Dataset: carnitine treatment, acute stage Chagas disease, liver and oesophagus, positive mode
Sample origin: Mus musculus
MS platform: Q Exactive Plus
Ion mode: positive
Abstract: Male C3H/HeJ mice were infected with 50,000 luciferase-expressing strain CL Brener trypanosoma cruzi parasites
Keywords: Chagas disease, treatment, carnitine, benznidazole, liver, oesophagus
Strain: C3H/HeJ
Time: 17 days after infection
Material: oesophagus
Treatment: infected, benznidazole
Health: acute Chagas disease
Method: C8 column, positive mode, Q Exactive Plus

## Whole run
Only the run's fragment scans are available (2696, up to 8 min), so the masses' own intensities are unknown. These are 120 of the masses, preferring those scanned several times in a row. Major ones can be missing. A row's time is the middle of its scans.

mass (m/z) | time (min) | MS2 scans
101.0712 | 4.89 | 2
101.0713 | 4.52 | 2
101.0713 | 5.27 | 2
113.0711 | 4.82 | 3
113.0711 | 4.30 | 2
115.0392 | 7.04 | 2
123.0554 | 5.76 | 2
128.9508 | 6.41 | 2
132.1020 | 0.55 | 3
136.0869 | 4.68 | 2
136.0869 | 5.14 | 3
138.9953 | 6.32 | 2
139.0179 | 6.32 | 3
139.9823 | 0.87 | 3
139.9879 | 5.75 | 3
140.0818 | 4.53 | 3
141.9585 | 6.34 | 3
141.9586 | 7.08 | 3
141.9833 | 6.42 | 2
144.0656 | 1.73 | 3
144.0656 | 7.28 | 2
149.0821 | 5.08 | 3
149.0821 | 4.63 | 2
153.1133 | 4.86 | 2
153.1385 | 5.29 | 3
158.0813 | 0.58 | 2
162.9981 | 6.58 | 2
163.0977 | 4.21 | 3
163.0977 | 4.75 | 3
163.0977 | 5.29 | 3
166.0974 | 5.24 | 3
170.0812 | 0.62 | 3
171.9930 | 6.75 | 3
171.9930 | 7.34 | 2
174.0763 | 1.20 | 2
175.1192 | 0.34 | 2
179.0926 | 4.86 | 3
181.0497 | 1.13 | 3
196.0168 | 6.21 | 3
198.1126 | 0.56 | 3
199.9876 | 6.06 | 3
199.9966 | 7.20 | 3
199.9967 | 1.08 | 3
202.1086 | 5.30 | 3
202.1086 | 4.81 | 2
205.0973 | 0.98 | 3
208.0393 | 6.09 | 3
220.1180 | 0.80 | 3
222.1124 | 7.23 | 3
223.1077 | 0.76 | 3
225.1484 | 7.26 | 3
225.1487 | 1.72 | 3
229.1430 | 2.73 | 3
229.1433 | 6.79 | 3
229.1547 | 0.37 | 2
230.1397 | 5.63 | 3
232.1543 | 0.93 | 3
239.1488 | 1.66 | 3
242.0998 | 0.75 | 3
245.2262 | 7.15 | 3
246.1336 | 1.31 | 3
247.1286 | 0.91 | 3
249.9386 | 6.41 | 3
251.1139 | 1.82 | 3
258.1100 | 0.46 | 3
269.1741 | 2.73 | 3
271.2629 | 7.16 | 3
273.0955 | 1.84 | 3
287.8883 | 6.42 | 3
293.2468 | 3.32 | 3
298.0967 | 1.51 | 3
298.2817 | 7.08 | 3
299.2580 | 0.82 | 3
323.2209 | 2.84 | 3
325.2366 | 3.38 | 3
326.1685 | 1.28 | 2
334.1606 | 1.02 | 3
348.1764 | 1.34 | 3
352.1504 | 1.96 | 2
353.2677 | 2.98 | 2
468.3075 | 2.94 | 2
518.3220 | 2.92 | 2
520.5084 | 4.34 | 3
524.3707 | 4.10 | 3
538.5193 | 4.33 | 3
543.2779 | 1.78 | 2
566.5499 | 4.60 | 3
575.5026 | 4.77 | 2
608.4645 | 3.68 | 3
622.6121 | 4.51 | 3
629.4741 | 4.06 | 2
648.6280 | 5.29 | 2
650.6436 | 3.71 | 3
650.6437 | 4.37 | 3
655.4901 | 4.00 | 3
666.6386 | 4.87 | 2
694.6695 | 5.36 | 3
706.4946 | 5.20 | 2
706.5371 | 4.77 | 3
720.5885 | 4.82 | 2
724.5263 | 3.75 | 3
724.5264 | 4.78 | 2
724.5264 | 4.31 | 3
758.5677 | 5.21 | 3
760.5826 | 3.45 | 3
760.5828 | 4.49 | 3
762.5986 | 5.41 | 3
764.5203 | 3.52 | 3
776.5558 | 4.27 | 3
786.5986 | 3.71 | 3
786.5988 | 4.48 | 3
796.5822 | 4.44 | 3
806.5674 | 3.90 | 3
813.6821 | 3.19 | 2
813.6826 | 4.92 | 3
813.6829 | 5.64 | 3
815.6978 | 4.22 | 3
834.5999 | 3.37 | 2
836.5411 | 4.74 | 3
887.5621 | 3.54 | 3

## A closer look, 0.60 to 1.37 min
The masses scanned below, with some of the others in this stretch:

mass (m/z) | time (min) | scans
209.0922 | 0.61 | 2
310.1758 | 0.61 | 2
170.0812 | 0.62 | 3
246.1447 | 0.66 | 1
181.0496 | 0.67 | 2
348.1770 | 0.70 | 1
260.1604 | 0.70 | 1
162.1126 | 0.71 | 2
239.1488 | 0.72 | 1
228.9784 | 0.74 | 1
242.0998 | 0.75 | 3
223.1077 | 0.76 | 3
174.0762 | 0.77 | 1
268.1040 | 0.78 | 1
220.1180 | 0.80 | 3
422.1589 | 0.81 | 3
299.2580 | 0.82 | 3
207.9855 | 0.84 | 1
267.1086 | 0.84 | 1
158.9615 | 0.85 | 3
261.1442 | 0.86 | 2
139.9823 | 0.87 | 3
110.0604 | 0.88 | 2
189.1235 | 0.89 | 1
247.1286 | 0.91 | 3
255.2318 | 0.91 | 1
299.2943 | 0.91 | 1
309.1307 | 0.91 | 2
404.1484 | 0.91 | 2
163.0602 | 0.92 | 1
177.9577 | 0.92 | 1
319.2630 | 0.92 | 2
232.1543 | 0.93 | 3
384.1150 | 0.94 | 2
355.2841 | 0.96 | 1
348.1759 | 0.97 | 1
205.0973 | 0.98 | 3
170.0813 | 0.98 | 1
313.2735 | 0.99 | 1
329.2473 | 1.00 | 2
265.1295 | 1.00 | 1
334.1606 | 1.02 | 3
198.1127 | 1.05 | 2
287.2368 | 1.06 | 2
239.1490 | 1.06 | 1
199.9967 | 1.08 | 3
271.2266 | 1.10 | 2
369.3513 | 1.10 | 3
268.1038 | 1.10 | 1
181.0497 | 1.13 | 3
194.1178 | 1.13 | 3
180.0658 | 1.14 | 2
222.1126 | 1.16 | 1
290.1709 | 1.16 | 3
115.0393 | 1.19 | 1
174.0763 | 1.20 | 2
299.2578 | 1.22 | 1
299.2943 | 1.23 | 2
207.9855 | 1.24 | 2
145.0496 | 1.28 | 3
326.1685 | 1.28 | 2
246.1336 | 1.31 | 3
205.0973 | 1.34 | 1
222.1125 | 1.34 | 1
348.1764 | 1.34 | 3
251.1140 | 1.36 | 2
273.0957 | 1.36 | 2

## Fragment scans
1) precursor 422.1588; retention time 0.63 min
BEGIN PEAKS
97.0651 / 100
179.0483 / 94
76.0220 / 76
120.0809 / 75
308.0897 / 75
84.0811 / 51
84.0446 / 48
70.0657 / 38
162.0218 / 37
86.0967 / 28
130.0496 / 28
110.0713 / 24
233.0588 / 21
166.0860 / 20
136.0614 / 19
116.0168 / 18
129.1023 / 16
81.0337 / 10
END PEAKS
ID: Likely formula C16H27N3O8S ([M+H]+, ion C16H28N3O8S+).
Ranked candidates for C16H27N3O8S [M+H]+: CCC(O)C(CC=O)SCC(NC(=O)CCC(N)C(=O)O)C(=O)NCC(=O)O (in silico) 0.13; not listed 0.87
Assigned peaks: 70.0657 = C4H8N+; 76.0220 = C2H6NS+; 81.0337 = C5H5O+; 84.0446 = C4H6NO+; 84.0811 = C5H10N+; 86.0967 = C5H12N+; 97.0651 = C6H9O+; 110.0713 = C5H8N3+; 116.0168 = C4H6NOS+; 120.0809 = C8H10N+; 129.1023 = C6H13N2O+; 130.0496 = C5H8NO3+; 136.0614 = C4H10NO4+; 162.0218 = C5H8NO3S+; 166.0860 = C9H12NO2+; 179.0483 = C5H11N2O3S+; 233.0588 = C8H13N2O4S+; 308.0897 = C13H14N3O6+

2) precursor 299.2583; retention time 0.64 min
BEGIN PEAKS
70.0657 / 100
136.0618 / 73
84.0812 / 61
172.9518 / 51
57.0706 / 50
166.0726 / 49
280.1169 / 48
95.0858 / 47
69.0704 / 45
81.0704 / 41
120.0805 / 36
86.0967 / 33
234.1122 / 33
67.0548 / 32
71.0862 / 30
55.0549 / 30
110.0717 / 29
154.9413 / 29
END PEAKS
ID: Fragments with one fitting formula: 95.0858 C7H11+, 86.0967 C5H12N+, 84.0812 C5H10N+, 81.0704 C6H9+, 71.0862 C5H11+, 70.0657 C4H8N+, 69.0704 C5H9+, 67.0548 C5H7+, 57.0706 C4H9+, 55.0549 C4H7+.

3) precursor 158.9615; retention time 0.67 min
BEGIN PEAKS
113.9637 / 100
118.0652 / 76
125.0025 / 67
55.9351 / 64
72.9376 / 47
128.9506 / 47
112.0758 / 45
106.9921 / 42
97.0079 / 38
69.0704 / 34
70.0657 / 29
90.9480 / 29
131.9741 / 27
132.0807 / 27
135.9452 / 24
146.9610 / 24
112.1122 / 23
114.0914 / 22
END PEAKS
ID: Likely salt cluster ion.

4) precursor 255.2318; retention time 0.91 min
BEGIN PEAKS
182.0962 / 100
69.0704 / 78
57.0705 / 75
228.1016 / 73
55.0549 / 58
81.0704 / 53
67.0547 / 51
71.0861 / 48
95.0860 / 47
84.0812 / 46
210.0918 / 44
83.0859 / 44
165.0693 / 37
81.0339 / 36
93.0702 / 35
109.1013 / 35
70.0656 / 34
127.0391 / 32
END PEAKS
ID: Fragments with one fitting formula: 109.1013 C8H13+, 95.0860 C7H11+, 83.0859 C6H11+, 81.0704 C6H9+, 71.0861 C5H11+, 69.0704 C5H9+, 67.0547 C5H7+, 57.0705 C4H9+, 55.0549 C4H7+.

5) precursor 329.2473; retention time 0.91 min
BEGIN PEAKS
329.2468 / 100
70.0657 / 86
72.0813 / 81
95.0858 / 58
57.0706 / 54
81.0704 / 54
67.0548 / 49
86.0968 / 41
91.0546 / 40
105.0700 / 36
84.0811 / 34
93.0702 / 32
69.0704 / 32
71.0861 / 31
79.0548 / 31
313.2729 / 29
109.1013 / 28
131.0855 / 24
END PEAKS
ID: Fragments with one fitting formula: 131.0855 C10H11+, 109.1013 C8H13+, 105.0700 C8H9+, 95.0858 C7H11+, 93.0702 C7H9+, 91.0546 C7H7+, 86.0968 C5H12N+, 84.0811 C5H10N+, 81.0704 C6H9+, 79.0548 C6H7+, 72.0813 C4H10N+, 71.0861 C5H11+, 70.0657 C4H8N+, 69.0704 C5H9+, 67.0548 C5H7+, 57.0706 C4H9+.

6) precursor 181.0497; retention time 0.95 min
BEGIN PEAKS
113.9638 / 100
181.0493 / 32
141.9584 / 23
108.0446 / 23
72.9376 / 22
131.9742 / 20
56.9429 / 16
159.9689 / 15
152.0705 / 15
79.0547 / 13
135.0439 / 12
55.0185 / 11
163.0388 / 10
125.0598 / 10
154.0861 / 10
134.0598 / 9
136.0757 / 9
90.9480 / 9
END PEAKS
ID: Precursor loses H2O to 163.0388, CH2O2 to 135.0439. Fragments with one fitting formula: 125.0598 C7H9O2+, 108.0446 C6H6NO+, 79.0547 C6H7+, 55.0185 C3H3O+.

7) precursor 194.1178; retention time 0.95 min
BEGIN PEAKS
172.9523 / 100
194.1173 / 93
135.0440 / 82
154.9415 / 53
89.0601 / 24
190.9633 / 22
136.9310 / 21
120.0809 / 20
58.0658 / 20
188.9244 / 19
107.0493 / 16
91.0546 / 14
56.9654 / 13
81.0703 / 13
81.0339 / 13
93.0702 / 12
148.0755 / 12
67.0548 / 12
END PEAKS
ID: Likely formula C11H15NO2 ([M+H]+, ion C11H16NO2+).
Assigned peaks: 58.0658 = C3H8N+; 67.0548 = C5H7+; 81.0339 = C5H5O+; 81.0703 = C6H9+; 91.0546 = C7H7+; 93.0702 = C7H9+; 107.0493 = C7H7O+ (loss of C4H9NO); 120.0809 = C8H10N+ (loss of C3H6O2); 135.0440 = C8H7O2+ (loss of C3H9N); 148.0755 = C9H10NO+ (loss of C2H6O); 194.1173 = C11H16NO2+ precursor

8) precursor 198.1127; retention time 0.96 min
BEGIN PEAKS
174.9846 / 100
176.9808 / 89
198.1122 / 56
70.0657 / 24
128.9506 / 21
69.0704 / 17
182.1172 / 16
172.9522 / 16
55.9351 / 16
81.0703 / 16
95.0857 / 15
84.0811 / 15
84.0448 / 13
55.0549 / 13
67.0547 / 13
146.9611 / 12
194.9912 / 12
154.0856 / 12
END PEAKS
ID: Composition C10H16NO3+; not identified further.

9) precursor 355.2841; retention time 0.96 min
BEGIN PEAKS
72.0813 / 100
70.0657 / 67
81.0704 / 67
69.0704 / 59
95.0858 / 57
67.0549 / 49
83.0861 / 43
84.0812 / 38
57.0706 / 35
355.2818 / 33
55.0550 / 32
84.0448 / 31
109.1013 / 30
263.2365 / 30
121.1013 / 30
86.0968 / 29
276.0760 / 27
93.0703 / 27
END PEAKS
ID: Fragments with one fitting formula: 109.1013 C8H13+, 95.0858 C7H11+, 93.0703 C7H9+, 86.0968 C5H12N+, 84.0812 C5H10N+, 84.0448 C4H6NO+, 83.0861 C6H11+, 81.0704 C6H9+, 72.0813 C4H10N+, 70.0657 C4H8N+, 69.0704 C5H9+, 67.0549 C5H7+, 57.0706 C4H9+, 55.0550 C4H7+.

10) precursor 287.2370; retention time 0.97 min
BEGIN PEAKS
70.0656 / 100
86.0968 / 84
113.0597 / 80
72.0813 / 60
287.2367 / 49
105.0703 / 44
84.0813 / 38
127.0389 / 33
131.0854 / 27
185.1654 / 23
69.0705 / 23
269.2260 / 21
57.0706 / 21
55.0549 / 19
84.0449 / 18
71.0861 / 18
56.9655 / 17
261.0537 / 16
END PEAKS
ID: Fragments with one fitting formula: 131.0854 C10H11+, 105.0703 C8H9+, 86.0968 C5H12N+, 84.0813 C5H10N+, 84.0449 C4H6NO+, 72.0813 C4H10N+, 71.0861 C5H11+, 70.0656 C4H8N+, 69.0705 C5H9+, 57.0706 C4H9+, 55.0549 C4H7+.

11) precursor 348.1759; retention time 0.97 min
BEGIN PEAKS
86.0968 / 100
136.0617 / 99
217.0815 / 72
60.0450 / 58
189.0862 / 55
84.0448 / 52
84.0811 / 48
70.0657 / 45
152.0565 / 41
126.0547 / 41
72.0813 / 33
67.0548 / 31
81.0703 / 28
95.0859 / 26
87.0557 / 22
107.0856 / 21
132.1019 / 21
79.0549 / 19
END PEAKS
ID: Likely formula C14H25N3O7 ([M+H]+, ion C14H26N3O7+).
Ranked candidates for C14H25N3O7 [M+H]+: Thr-Asp-Leu, CC(C)CC(NC(=O)C(CC(=O)O)NC(=O)C(N)C(C)O)C(=O)O 0.08; Thr-Asp-Ile, CCC(C)C(NC(=O)C(CC(=O)O)NC(=O)C(N)C(C)O)C(=O)O 0.05; Ser-Glu-Leu, CC(C)CC(NC(=O)C(CCC(=O)O)NC(=O)C(N)CO)C(=O)O 0.05; not listed 0.82
Assigned peaks: 60.0450 = C2H6NO+; 67.0548 = C5H7+; 70.0657 = C4H8N+; 72.0813 = C4H10N+; 79.0549 = C6H7+; 81.0703 = C6H9+; 84.0448 = C4H6NO+; 84.0811 = C5H10N+; 86.0968 = C5H12N+; 87.0557 = C3H7N2O+; 95.0859 = C7H11+; 107.0856 = C8H11+; 126.0547 = C6H8NO2+; 132.1019 = C6H14NO2+; 136.0617 = C4H10NO4+; 152.0565 = C4H10NO5+; 217.0815 = C8H13N2O5+

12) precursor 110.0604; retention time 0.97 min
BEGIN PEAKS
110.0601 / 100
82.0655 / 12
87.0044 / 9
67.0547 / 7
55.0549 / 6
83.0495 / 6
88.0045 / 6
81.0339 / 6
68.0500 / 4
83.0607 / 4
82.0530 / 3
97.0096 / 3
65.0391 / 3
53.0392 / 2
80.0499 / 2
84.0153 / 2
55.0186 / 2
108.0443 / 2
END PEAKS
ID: Composition C6H8NO+; not identified further. This scan alone may not settle the call.
Assigned peaks: 53.0392 = C4H5+ (loss of C2H3NO); 55.0186 = C3H3O+ (loss of C3H5N); 55.0549 = C4H7+ (loss of C2HNO); 65.0391 = C5H5+ (loss of CH3NO); 67.0547 = C5H7+ (loss of HNCO); 68.0500 = C4H6N+ (loss of C2H2O); 80.0499 = C5H6N+ (loss of CH2O); 81.0339 = C5H5O+ (loss of CH3N); 82.0655 = C5H8N+ (loss of CO); 83.0495 = C5H7O+ (loss of HCN); 110.0601 = C6H8NO+ precursor

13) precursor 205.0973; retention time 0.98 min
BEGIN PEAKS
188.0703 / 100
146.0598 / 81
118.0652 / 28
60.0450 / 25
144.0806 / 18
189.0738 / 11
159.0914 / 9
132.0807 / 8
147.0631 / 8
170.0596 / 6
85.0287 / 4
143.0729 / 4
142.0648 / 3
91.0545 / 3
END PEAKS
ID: C11H12N2O2, seen as [M+H]+. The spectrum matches Tryptophan, NC(Cc1c[nH]c2ccccc12)C(=O)O (MSI level 2). The spectrum does not separate it from O=C(O)CNCc1c[nH]c2ccccc12.
Assigned peaks: 91.0545 = C7H7+; 118.0652 = C8H8N+ (loss of C3H5NO2); 132.0807 = C9H10N+ (loss of C2H3NO2); 142.0648 = C10H8N+ (loss of CH5NO2); 144.0806 = C10H10N+ (loss of CH3NO2); 146.0598 = C9H8NO+ (loss of C2H5NO); 159.0914 = C10H11N2+ (loss of CH2O2); 170.0596 = C11H8NO+ (loss of H2O + NH3); 188.0703 = C11H10NO2+ (loss of NH3)

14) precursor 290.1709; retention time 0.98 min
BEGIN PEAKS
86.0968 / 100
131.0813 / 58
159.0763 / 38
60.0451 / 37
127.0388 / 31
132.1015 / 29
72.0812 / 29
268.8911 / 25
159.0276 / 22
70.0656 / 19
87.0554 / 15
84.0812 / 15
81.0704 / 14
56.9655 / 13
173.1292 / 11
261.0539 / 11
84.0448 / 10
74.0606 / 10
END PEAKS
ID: Likely formula C12H23N3O5 ([M+H]+, ion C12H24N3O5+).
Ranked candidates for C12H23N3O5 [M+H]+: Ser-Ala-Ile, CCC(C)C(NC(=O)C(C)NC(=O)C(N)CO)C(=O)O 0.24; Ser-Ala-Leu, CC(C)CC(NC(=O)C(C)NC(=O)C(N)CO)C(=O)O 0.06; not listed 0.70
Assigned peaks: 60.0451 = C2H6NO+; 70.0656 = C4H8N+; 72.0812 = C4H10N+; 74.0606 = C3H8NO+; 81.0704 = C6H9+; 84.0448 = C4H6NO+; 84.0812 = C5H10N+; 86.0968 = C5H12N+; 87.0554 = C3H7N2O+; 127.0388 = C6H7O3+; 131.0813 = C5H11N2O2+; 132.1015 = C6H14NO2+; 159.0276 = C4H5N3O4+•; 159.0763 = C6H11N2O3+; 173.1292 = C8H17N2O2+

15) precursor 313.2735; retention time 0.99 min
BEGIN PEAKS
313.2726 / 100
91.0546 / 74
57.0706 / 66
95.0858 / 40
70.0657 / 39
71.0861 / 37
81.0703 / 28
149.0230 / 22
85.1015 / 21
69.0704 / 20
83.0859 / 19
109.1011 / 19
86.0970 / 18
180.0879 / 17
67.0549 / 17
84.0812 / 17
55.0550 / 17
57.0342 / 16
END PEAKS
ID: Fragments with one fitting formula: 109.1011 C8H13+, 95.0858 C7H11+, 91.0546 C7H7+, 86.0970 C5H12N+, 85.1015 C6H13+, 84.0812 C5H10N+, 83.0859 C6H11+, 81.0703 C6H9+, 71.0861 C5H11+, 70.0657 C4H8N+, 69.0704 C5H9+, 67.0549 C5H7+, 57.0706 C4H9+, 57.0342 C3H5O+, 55.0550 C4H7+.

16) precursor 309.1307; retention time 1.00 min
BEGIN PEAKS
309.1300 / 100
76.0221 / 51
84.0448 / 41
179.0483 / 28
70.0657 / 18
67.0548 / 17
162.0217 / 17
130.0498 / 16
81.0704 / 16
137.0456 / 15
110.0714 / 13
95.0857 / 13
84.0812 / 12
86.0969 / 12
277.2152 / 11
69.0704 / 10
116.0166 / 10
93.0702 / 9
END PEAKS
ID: Ion formula probably C12H17N6O4+. This ion alone may not settle the call.
Assigned peaks: 67.0548 = C5H7+; 69.0704 = C5H9+; 70.0657 = C4H8N+; 81.0704 = C6H9+; 84.0448 = C4H6NO+; 84.0812 = C5H10N+; 86.0969 = C5H12N+; 93.0702 = C7H9+; 95.0857 = C7H11+; 110.0714 = C5H8N3+; 130.0498 = C5H8NO3+; 137.0456 = C5H5N4O+; 309.1300 = C12H17N6O4+ precursor

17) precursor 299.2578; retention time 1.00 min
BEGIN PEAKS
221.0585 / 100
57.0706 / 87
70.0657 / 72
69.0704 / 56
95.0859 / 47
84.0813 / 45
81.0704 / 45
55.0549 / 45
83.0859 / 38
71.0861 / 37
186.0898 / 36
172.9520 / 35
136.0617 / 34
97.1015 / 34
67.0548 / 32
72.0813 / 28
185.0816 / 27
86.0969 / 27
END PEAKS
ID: Fragments with one fitting formula: 97.1015 C7H13+, 95.0859 C7H11+, 86.0969 C5H12N+, 84.0813 C5H10N+, 83.0859 C6H11+, 81.0704 C6H9+, 72.0813 C4H10N+, 71.0861 C5H11+, 70.0657 C4H8N+, 69.0704 C5H9+, 67.0548 C5H7+, 57.0706 C4H9+, 55.0549 C4H7+.

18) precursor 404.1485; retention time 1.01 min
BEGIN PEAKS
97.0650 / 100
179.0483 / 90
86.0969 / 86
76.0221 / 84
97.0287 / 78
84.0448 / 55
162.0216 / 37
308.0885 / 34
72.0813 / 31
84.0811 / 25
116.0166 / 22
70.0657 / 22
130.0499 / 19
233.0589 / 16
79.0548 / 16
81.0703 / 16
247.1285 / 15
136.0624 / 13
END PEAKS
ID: Likely formula C16H25N3O7S ([M+H]+, ion C16H26N3O7S+). Class: Carboxylic acids and derivatives.
Assigned peaks: 70.0657 = C4H8N+; 72.0813 = C4H10N+; 76.0221 = C2H6NS+; 79.0548 = C6H7+; 81.0703 = C6H9+; 84.0448 = C4H6NO+; 84.0811 = C5H10N+; 86.0969 = C5H12N+; 97.0287 = C5H5O2+; 97.0650 = C6H9O+; 116.0166 = C4H6NOS+; 130.0499 = C5H8NO3+; 233.0589 = C8H13N2O4S+; 247.1285 = C10H19N2O5+; 308.0885 = C13H14N3O6+

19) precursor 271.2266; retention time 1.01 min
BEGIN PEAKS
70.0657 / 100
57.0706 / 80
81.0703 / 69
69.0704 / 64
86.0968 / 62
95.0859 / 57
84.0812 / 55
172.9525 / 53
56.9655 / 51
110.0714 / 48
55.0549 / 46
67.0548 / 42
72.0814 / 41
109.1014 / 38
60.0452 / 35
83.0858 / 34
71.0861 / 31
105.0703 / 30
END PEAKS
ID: Fragments with one fitting formula: 109.1014 C8H13+, 95.0859 C7H11+, 83.0858 C6H11+, 81.0703 C6H9+, 71.0861 C5H11+, 70.0657 C4H8N+, 69.0704 C5H9+, 67.0548 C5H7+, 60.0452 C2H6NO+, 57.0706 C4H9+, 55.0549 C4H7+.

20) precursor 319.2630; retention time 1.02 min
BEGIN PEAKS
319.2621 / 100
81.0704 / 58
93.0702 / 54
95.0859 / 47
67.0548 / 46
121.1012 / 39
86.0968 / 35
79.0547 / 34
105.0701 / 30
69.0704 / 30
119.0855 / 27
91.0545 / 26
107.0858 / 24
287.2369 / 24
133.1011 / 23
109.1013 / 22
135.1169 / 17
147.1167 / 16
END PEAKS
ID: Precursor loses CH4O to 287.2369. Fragments with one fitting formula: 147.1167 C11H15+, 135.1169 C10H15+, 133.1011 C10H13+, 119.0855 C9H11+, 109.1013 C8H13+, 107.0858 C8H11+, 105.0701 C8H9+, 95.0859 C7H11+, 93.0702 C7H9+, 91.0545 C7H7+, 86.0968 C5H12N+, 81.0704 C6H9+, 79.0547 C6H7+, 69.0704 C5H9+, 67.0548 C5H7+.

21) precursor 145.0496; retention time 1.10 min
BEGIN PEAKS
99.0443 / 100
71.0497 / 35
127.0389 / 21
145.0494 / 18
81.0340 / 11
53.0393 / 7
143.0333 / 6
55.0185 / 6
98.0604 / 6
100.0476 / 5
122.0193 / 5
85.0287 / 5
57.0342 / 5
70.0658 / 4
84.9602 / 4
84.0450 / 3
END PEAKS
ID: Composition C6H9O4+; not identified further.
Assigned peaks: 53.0393 = C4H5+ (loss of C2H4O4); 55.0185 = C3H3O+ (loss of C3H6O3); 57.0342 = C3H5O+ (loss of C3H4O3); 71.0497 = C4H7O+ (loss of C2H2O3); 81.0340 = C5H5O+ (loss of CH2O2 + H2O); 85.0287 = C4H5O2+ (loss of C2H4O2); 99.0443 = C5H7O2+ (loss of CH2O2); 127.0389 = C6H7O3+ (loss of H2O); 145.0494 = C6H9O4+ precursor

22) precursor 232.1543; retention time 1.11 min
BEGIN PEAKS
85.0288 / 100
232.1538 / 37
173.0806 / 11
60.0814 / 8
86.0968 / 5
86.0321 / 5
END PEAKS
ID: Lipid CAR 4:0 (C11H21NO4, [M+H]+), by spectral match. Branching and the place of the chain on the backbone are not determined.
Assigned peaks: 60.0814 = C3H10N+; 85.0288 = C4H5O2+; 173.0806 = C8H13O4+ (loss of C3H9N); 232.1538 = C11H22NO4+ precursor

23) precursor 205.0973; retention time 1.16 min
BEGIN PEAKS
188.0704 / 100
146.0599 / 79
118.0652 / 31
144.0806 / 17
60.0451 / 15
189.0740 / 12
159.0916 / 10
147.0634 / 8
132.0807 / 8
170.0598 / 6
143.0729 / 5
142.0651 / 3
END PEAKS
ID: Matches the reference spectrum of Tryptophan. Formula C11H12N2O2, ion [M+H]+, structure NC(Cc1c[nH]c2ccccc12)C(=O)O.
Assigned peaks: 118.0652 = C8H8N+ (piece *c1c[nH]c2ccccc12); 132.0807 = C9H10N+ (piece *Cc1c[nH]c2ccccc12); 142.0651 = C10H8N+ (loss of CH5NO2); 144.0806 = C10H10N+ (loss of CH3NO2); 146.0599 = C9H8NO+ (loss of C2H5NO); 159.0916 = C10H11N2+ tryptophan immonium; 170.0598 = C11H8NO+ (loss of H2O + NH3); 188.0704 = C11H10NO2+ (loss of NH3)

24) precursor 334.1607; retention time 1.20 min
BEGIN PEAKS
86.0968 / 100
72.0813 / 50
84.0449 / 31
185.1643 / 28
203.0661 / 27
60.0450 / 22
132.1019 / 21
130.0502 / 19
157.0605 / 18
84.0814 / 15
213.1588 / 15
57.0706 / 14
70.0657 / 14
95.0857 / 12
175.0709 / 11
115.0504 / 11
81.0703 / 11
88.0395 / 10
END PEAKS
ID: Likely formula C13H23N3O7 ([M+H]+, ion C13H24N3O7+).
Assigned peaks: 57.0706 = C4H9+; 60.0450 = C2H6NO+; 70.0657 = C4H8N+; 72.0813 = C4H10N+; 81.0703 = C6H9+; 84.0449 = C4H6NO+; 84.0814 = C5H10N+; 86.0968 = C5H12N+; 88.0395 = C3H6NO2+; 95.0857 = C7H11+; 115.0504 = C4H7N2O2+; 130.0502 = C5H8NO3+; 132.1019 = C6H14NO2+; 157.0605 = C6H9N2O3+; 175.0709 = C6H11N2O4+; 185.1643 = C10H21N2O+; 203.0661 = C7H11N2O5+

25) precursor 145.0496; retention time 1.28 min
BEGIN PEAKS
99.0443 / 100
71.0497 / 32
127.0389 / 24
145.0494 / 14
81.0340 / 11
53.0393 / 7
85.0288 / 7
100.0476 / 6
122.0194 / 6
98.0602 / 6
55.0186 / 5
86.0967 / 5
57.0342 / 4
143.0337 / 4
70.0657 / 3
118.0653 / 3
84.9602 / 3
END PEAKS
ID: Composition C6H9O4+; not identified further.
Assigned peaks: 53.0393 = C4H5+ (loss of C2H4O4); 55.0186 = C3H3O+ (loss of C3H6O3); 71.0497 = C4H7O+ (loss of C2H2O3); 81.0340 = C5H5O+ (loss of CH2O2 + H2O); 85.0288 = C4H5O2+ (loss of C2H4O2); 99.0443 = C5H7O2+ (loss of CH2O2); 127.0389 = C6H7O3+ (loss of H2O); 145.0494 = C6H9O4+ precursor

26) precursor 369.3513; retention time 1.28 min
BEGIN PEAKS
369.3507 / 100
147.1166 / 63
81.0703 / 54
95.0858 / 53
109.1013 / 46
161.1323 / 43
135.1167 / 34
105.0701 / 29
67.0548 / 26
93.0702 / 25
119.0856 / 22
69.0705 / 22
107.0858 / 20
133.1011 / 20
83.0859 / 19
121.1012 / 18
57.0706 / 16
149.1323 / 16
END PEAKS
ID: Composition C27H45+; not identified further.
Assigned peaks: 57.0706 = C4H9+; 67.0548 = C5H7+; 69.0705 = C5H9+; 81.0703 = C6H9+; 83.0859 = C6H11+; 93.0702 = C7H9+; 95.0858 = C7H11+; 105.0701 = C8H9+; 107.0858 = C8H11+; 109.1013 = C8H13+; 119.0856 = C9H11+; 133.1011 = C10H13+; 135.1167 = C10H15+; 147.1166 = C11H15+; 149.1323 = C11H17+; 161.1323 = C12H17+; 369.3507 = C27H45+ precursor

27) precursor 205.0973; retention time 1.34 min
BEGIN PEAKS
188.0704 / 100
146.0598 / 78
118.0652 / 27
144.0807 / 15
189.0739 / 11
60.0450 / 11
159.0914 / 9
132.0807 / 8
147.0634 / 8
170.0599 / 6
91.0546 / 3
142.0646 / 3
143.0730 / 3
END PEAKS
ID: Neutral formula C11H12N2O2 ([M+H]+); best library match Tryptophan, SMILES NC(Cc1c[nH]c2ccccc12)C(=O)O. Alternative with the same formula: O=C(O)CNCc1c[nH]c2ccccc12.
Assigned peaks: 91.0546 = C7H7+; 118.0652 = C8H8N+ (loss of C3H5NO2); 132.0807 = C9H10N+ (loss of C2H3NO2); 142.0646 = C10H8N+ (loss of CH5NO2); 144.0807 = C10H10N+ (loss of CH3NO2); 146.0598 = C9H8NO+ (loss of C2H5NO); 159.0914 = C10H11N2+ (loss of CH2O2); 170.0599 = C11H8NO+ (loss of H2O + NH3); 188.0704 = C11H10NO2+ (loss of NH3)

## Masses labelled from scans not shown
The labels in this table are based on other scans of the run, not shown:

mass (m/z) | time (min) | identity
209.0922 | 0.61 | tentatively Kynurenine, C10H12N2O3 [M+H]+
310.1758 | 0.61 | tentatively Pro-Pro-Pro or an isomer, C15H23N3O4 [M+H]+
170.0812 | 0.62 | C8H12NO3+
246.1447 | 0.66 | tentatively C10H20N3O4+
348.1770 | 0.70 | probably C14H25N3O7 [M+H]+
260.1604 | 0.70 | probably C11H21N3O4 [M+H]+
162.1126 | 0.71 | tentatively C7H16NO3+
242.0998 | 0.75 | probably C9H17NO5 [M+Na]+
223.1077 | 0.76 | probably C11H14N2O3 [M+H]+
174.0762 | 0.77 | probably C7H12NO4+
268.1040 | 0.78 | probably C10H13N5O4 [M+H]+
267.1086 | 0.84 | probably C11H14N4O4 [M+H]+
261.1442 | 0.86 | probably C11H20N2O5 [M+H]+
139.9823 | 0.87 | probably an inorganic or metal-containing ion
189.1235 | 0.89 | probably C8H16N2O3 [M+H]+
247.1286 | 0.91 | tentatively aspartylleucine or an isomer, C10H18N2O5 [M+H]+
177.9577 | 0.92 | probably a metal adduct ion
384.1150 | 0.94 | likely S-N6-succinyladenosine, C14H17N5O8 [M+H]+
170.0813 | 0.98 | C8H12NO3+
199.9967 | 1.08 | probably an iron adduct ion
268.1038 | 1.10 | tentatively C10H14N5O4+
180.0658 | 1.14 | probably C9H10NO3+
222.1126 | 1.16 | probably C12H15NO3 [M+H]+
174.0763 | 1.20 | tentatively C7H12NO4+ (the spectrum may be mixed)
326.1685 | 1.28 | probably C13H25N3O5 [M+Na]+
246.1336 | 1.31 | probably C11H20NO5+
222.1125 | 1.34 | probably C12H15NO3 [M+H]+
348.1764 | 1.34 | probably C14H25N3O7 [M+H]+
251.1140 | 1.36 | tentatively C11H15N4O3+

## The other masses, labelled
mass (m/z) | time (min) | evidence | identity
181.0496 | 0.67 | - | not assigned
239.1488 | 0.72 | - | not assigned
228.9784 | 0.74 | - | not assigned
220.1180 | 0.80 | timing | probably [M+H]+ of the molecule that gives 242.0998 (C9H17NO5)
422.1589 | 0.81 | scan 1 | probably C16H27N3O8S [M+H]+
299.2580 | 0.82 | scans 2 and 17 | not assigned
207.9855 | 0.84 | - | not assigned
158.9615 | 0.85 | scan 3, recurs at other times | probably a salt cluster ion (perhaps background, or a peak's tail)
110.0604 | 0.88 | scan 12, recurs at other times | probably C6H8NO+ (perhaps background, or a peak's tail)
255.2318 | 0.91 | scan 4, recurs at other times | not assigned (perhaps background, or a peak's tail)
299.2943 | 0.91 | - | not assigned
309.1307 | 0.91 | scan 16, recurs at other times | tentatively C12H17N6O4+ (perhaps background, or a peak's tail)
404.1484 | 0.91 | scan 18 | probably C16H25N3O7S [M+H]+
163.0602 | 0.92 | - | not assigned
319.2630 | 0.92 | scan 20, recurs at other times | not assigned (perhaps background, or a peak's tail)
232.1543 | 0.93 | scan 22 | putatively CAR 4:0, C11H21NO4 [M+H]+
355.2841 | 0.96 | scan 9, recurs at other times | not assigned (perhaps background, or a peak's tail)
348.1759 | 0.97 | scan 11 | probably C14H25N3O7 [M+H]+
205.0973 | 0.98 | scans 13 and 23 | putatively Tryptophan or an isomer, C11H12N2O2 [M+H]+
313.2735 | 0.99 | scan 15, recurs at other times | not assigned (perhaps background, or a peak's tail)
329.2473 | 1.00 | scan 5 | not assigned
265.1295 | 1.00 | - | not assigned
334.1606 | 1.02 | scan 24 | probably C13H23N3O7 [M+H]+
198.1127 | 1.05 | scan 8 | probably C10H16NO3+
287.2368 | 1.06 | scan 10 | not assigned
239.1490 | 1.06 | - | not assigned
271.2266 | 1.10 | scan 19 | not assigned
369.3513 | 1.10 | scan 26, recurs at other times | C27H45+ (perhaps background, or a peak's tail)
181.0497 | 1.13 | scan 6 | not assigned
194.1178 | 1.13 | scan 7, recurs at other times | probably C11H15NO2 [M+H]+ (perhaps background, or a peak's tail)
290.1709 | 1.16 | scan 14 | probably C12H23N3O5 [M+H]+
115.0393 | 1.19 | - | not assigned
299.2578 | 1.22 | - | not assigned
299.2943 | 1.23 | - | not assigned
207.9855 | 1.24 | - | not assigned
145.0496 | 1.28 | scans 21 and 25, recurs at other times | C6H9O4+ (perhaps background, or a peak's tail)
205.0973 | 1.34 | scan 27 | putatively Tryptophan or an isomer, C11H12N2O2 [M+H]+
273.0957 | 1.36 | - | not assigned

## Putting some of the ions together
- At 0.75 min, 2 masses probably come from one molecule, C9H17NO5: 242.0998 [M+Na]+ and 220.1180 [M+H]+.